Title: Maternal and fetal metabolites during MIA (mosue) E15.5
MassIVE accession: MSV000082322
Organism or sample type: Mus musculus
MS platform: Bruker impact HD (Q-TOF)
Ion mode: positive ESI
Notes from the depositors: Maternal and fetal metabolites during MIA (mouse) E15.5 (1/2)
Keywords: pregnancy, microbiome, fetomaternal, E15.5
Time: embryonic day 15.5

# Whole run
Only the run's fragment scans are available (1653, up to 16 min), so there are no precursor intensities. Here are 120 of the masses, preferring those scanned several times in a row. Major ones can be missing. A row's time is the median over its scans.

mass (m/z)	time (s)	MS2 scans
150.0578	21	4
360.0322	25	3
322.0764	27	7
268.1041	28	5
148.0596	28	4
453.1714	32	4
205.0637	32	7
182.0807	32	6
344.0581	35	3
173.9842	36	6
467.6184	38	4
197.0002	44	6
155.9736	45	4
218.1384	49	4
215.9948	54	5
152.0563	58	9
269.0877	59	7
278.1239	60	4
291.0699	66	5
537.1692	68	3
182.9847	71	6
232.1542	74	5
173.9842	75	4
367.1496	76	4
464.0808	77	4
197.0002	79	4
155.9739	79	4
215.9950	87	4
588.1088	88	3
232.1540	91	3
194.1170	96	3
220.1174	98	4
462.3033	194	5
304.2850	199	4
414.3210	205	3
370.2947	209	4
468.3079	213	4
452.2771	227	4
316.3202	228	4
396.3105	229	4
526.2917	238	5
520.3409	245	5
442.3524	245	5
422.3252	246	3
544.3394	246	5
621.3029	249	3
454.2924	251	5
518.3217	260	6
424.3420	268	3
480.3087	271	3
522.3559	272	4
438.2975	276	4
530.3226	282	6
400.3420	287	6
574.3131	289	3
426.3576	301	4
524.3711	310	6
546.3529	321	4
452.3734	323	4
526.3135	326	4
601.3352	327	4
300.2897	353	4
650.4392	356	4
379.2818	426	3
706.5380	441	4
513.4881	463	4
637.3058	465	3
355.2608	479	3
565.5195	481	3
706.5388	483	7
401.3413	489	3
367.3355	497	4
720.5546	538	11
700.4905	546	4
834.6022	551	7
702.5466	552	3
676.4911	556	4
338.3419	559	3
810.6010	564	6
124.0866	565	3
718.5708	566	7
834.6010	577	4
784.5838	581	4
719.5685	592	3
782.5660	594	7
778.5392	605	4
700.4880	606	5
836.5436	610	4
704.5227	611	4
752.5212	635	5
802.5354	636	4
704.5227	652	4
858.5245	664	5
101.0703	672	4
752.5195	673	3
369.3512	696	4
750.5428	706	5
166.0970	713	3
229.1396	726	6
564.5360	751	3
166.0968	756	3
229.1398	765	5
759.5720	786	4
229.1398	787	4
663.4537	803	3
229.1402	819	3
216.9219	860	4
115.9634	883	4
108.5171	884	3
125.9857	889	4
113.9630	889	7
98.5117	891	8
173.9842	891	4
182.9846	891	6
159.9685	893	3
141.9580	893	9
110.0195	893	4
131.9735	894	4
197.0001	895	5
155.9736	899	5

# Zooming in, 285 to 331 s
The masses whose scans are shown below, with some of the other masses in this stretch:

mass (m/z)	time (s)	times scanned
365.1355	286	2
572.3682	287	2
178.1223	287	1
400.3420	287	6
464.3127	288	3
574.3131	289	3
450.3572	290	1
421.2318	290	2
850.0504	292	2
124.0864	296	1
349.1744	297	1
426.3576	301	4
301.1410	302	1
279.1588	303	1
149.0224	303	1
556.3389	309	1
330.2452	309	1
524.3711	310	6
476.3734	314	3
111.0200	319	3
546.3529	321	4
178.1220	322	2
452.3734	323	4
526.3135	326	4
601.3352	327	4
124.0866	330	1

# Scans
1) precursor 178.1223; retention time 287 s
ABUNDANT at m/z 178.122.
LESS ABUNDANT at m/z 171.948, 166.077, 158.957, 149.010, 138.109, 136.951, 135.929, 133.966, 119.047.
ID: Best ion formula, uncertain: C11H16NO+.

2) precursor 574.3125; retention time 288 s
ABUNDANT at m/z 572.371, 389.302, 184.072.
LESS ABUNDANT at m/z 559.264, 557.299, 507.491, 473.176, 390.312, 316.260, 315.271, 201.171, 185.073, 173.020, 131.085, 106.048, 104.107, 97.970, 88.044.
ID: Ion formula C28H49NO9P+; adduct and structure open. Confidence 1.00. Likely class: Glycerophospholipids.
Peak formulas, by exact mass:
- 104.107 C5H14NO+
- 131.085 C10H11+
- 173.020 C3H10O6P+
- 184.072 C5H15NO4P+
- 389.302 C25H41O3+
- 390.312 C21H45NO3P+

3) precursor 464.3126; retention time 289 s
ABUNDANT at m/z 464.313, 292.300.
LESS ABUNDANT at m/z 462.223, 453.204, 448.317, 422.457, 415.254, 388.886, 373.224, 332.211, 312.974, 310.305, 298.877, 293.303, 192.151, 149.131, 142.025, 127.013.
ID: Best ion formula, uncertain: C23H47NO6P+.

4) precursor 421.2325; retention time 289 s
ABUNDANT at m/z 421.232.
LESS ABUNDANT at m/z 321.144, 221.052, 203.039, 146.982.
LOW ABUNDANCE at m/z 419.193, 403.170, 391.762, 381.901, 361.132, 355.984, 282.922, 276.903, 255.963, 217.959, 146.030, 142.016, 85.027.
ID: [M+Na]+ of C18H39O7P; best candidate, uncertain: Tri(butoxyethyl)phosphate, CCCCOCCOP(=O)(OCCOCCCC)OCCOCCCC.

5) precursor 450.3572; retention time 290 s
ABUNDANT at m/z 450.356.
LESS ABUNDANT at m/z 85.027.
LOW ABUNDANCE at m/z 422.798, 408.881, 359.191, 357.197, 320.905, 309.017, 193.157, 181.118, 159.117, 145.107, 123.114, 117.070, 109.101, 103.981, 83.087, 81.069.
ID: Best ion formula, uncertain: C27H48NO4+.

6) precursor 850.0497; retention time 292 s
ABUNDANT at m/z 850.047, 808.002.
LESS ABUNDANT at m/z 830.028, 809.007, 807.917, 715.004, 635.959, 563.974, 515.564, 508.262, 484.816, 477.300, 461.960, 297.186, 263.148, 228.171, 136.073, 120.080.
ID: Neutral losses: C3H6 to 808.002. Small ions: 120.080 C8H10N+.

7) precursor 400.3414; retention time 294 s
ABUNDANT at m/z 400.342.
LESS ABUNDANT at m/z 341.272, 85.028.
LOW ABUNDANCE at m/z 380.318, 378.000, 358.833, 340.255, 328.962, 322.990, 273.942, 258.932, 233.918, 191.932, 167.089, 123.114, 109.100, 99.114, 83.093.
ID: Ion formula C23H46NO4+; adduct and structure open. Confidence 1.00.
Peak formulas, by exact mass:
- 85.028 C4H5O2+
- 400.342 C23H46NO4+ precursor

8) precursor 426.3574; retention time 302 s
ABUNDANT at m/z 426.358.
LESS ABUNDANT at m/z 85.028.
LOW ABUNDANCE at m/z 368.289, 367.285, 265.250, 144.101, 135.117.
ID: [M+H]+ of CAR 18:1, C25H47NO4 (rule-based lipid annotation).
Peak formulas, by exact mass:
- 85.028 C4H5O2+
- 135.117 C10H15+
- 144.101 C7H14NO2+
- 367.285 C22H39O4+ (loss of C3H9N)
- 426.358 C25H48NO4+ precursor

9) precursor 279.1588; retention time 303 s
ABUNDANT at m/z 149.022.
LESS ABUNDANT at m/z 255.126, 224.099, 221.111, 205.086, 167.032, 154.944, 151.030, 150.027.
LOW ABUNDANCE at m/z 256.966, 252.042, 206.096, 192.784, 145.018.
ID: C16H23O4+; most likely C16H22O4 as [M+H]+. No structure assigned. Confidence 0.89.
Peak formulas, by exact mass:
- 149.022 C8H5O3+
- 205.086 C12H13O3+ (loss of C4H10O)
Candidates for C16H22O4 [M+H]+, with the chance of each:
- Dibutyl phthalate, CCCCOC(=O)c1ccccc1C(=O)OCCCC 29%
- Diisobutyl phthalate, CC(C)COC(=O)c1ccccc1C(=O)OCC(C)C 8%
- Octyl hydrogen phthalate, CCCCCCCCOC(=O)c1ccccc1C(=O)O 4%
- other 59%

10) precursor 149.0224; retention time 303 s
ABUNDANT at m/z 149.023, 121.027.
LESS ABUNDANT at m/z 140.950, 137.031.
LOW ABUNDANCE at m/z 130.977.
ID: Best ion formula, uncertain: C8H5O3+. A better scan would help confirm this. Confidence 0.89.
Peak formulas, by exact mass:
- 121.027 C7H5O2+ (loss of CO)
- 149.023 C8H5O3+ precursor

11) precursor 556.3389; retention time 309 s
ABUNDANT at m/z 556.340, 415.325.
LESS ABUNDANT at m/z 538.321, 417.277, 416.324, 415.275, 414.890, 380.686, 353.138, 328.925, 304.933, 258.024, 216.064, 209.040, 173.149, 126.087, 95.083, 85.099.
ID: Best ion formula, uncertain: C29H51NO7P+.

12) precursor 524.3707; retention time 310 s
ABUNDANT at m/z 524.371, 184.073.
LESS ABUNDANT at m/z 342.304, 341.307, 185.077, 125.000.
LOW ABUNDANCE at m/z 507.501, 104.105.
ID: Ion formula C26H55NO7P+; adduct and structure open. Confidence 1.00.
Peak formulas, by exact mass:
- 125.000 C2H6O4P+
- 184.073 C5H15NO4P+
- 524.371 C26H55NO7P+ precursor

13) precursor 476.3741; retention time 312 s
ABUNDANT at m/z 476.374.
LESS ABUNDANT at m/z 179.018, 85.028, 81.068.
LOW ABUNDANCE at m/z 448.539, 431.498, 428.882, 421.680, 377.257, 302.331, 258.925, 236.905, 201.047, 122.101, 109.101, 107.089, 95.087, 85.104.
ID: Best ion formula, uncertain: C29H50NO4+.

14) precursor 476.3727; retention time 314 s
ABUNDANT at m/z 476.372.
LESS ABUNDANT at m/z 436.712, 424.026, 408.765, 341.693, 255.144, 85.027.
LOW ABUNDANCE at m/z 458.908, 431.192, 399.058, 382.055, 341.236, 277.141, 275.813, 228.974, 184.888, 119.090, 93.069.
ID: Best ion formula, uncertain: C29H50NO4+.

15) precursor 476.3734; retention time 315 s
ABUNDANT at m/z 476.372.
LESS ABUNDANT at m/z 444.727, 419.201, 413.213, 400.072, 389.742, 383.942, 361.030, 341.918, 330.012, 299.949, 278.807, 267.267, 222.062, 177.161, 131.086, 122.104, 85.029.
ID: Best ion formula, uncertain: C29H50NO4+.

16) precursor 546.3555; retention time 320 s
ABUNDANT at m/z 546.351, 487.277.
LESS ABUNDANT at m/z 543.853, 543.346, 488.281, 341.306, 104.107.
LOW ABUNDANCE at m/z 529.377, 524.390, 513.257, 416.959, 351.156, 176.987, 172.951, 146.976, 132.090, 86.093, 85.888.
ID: Probably LPC 18:0, C26H54NO7P, as [M+Na]+. A better scan would help confirm this. Confidence 0.83.
Peak formulas, by exact mass:
- 104.107 C5H14NO+
- 341.306 C24H39N+•
- 351.156 C15H28O7P+
- 487.277 C23H45NaO7P+ (loss of C3H9N)
- 546.351 C26H54NNaO7P+ precursor

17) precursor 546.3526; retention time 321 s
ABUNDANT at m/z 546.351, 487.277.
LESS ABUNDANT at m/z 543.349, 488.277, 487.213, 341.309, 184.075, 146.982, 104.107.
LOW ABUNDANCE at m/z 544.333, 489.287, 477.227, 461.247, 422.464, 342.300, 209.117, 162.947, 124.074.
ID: Probably LPC 18:0, C26H54NO7P, as [M+Na]+. Confidence 0.89.
Peak formulas, by exact mass:
- 104.107 C5H14NO+
- 124.074 C5H11NNaO+
- 184.075 C12H10NO+
- 209.117 C12H17O3+
- 342.300 C20H40NO3+
- 487.277 C23H45NaO7P+ (loss of C3H9N)
- 546.351 C26H54NNaO7P+ precursor

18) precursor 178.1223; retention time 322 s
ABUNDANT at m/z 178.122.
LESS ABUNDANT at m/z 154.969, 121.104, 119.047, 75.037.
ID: Best ion formula, uncertain: C11H16NO+.

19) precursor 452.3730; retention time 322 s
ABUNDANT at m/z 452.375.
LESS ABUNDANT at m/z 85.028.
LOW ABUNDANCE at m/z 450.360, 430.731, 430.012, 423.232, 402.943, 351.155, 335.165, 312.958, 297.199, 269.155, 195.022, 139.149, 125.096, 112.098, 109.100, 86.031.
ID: Small ions: 85.028 C4H5O2+.

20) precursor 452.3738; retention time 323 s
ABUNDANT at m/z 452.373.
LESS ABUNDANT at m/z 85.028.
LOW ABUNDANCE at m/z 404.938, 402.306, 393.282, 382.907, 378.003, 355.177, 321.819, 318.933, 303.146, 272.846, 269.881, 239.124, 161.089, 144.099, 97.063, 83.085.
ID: Best ion formula, uncertain: C27H50NO4+.

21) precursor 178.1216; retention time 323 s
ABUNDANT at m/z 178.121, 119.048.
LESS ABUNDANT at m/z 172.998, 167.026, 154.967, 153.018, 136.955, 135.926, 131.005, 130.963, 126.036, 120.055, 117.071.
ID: Ion formula C11H16NO+; adduct and structure open. A better scan would help confirm this.

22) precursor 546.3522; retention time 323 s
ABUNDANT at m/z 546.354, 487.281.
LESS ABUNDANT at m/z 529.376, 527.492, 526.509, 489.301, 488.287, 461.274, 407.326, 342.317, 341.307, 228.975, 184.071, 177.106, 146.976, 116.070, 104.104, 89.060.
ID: Best ion formula, uncertain: C26H54NNaO7P+.

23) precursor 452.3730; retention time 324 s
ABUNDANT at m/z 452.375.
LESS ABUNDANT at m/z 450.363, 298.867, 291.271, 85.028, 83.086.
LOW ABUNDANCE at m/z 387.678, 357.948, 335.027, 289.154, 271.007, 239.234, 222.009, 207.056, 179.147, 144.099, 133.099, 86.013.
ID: Best ion formula, uncertain: C27H50NO4+.

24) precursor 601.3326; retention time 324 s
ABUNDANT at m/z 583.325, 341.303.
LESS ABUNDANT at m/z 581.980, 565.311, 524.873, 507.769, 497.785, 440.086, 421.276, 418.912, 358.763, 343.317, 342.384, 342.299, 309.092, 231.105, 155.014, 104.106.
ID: Probably LPI 18:0, C27H53O12P, as [M+H]+. Confidence 0.75.
Peak formulas, by exact mass:
- 309.092 C8H22O10P+
- 341.303 C21H41O3+
- 421.276 C21H41O8+
- 565.311 C27H50O10P+ (loss of 2 H2O)

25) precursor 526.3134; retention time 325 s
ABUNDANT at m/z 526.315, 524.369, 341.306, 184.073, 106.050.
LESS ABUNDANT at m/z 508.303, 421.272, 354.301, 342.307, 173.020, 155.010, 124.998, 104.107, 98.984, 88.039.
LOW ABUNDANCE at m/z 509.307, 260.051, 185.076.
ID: Ion formula C24H49NO9P+; adduct and structure open.

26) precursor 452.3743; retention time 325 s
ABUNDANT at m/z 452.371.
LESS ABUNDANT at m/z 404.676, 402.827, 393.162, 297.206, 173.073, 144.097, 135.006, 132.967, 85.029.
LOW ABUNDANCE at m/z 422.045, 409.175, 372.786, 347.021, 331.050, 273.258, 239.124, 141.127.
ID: Best ion formula, uncertain: C27H50NO4+.

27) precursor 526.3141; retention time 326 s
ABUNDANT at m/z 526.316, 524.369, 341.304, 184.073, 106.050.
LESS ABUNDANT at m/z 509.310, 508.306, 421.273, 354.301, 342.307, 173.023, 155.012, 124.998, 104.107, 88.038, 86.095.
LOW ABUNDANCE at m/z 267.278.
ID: Small ions: 106.050 C3H8NO3+, 104.107 C5H14NO+.

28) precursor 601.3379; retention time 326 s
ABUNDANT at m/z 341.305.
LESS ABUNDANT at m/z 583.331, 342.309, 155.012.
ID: Tentatively the lipid LPI 18:0 (C27H53O12P, [M+H]+). A better scan would help confirm this. Confidence 0.69.
Peak formulas, by exact mass:
- 341.305 C21H41O3+

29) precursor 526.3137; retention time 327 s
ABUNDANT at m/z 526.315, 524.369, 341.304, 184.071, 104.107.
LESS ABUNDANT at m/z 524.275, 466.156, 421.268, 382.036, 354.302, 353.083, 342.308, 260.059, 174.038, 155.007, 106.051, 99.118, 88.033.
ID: Ion formula C24H49NO9P+; adduct and structure open. A better scan would help confirm this.

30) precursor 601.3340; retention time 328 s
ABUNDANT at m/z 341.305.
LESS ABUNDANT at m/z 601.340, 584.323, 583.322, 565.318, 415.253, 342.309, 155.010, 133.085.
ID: Probably LPI 18:0, C27H53O12P, as [M+H]+. Confidence 0.77.
Peak formulas, by exact mass:
- 133.085 C6H13O3+
- 155.010 C3H8O5P+
- 341.305 C21H41O3+
- 583.322 C27H52O11P+ (loss of H2O)

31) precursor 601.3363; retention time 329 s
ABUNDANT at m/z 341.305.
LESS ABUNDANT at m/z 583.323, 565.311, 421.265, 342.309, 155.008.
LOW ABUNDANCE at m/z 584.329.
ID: Tentatively the lipid LPI 18:0 (C27H53O12P, [M+H]+). A better scan would help confirm this. Confidence 0.68.
Peak formulas, by exact mass:
- 341.305 C21H41O3+
- 565.311 C27H50O10P+ (loss of 2 H2O)
- 583.323 C27H52O11P+ (loss of H2O)

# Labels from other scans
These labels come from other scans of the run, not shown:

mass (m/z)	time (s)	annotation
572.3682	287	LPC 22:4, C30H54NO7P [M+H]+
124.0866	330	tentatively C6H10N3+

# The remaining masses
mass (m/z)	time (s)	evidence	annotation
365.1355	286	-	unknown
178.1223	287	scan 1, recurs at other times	tentatively C11H16NO+ (perhaps background, or a peak's tail)
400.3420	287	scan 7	C23H46NO4+
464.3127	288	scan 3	tentatively C23H47NO6P+
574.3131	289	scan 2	C28H49NO9P+
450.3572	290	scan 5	tentatively C27H48NO4+
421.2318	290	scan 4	tentatively Tri(butoxyethyl)phosphate, C18H39O7P [M+Na]+, usually a lab contaminant
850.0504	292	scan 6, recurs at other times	unknown (perhaps background, or a peak's tail)
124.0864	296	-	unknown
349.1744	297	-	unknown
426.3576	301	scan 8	CAR 18:1, C25H47NO4 [M+H]+
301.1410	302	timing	probably [M+Na]+ of the molecule that gives 279.1588 (C16H22O4)
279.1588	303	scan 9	probably C16H22O4 [M+H]+
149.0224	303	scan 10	tentatively C8H5O3+
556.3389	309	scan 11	tentatively C29H51NO7P+
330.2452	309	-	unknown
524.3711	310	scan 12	C26H55NO7P+
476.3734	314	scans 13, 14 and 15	tentatively C29H50NO4+
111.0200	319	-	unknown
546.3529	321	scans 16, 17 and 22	likely LPC 18:0, C26H54NO7P [M+Na]+
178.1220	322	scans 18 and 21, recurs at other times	tentatively C11H16NO+ (perhaps background, or a peak's tail)
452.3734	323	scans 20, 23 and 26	tentatively C27H50NO4+
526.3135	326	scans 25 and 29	probably C24H49NO9P+
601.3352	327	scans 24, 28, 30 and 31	likely LPI 18:0, C27H53O12P [M+H]+

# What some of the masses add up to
- At 303 s, 2 masses probably come from one molecule, C16H22O4: 279.1588 [M+H]+ and 301.1410 [M+Na]+.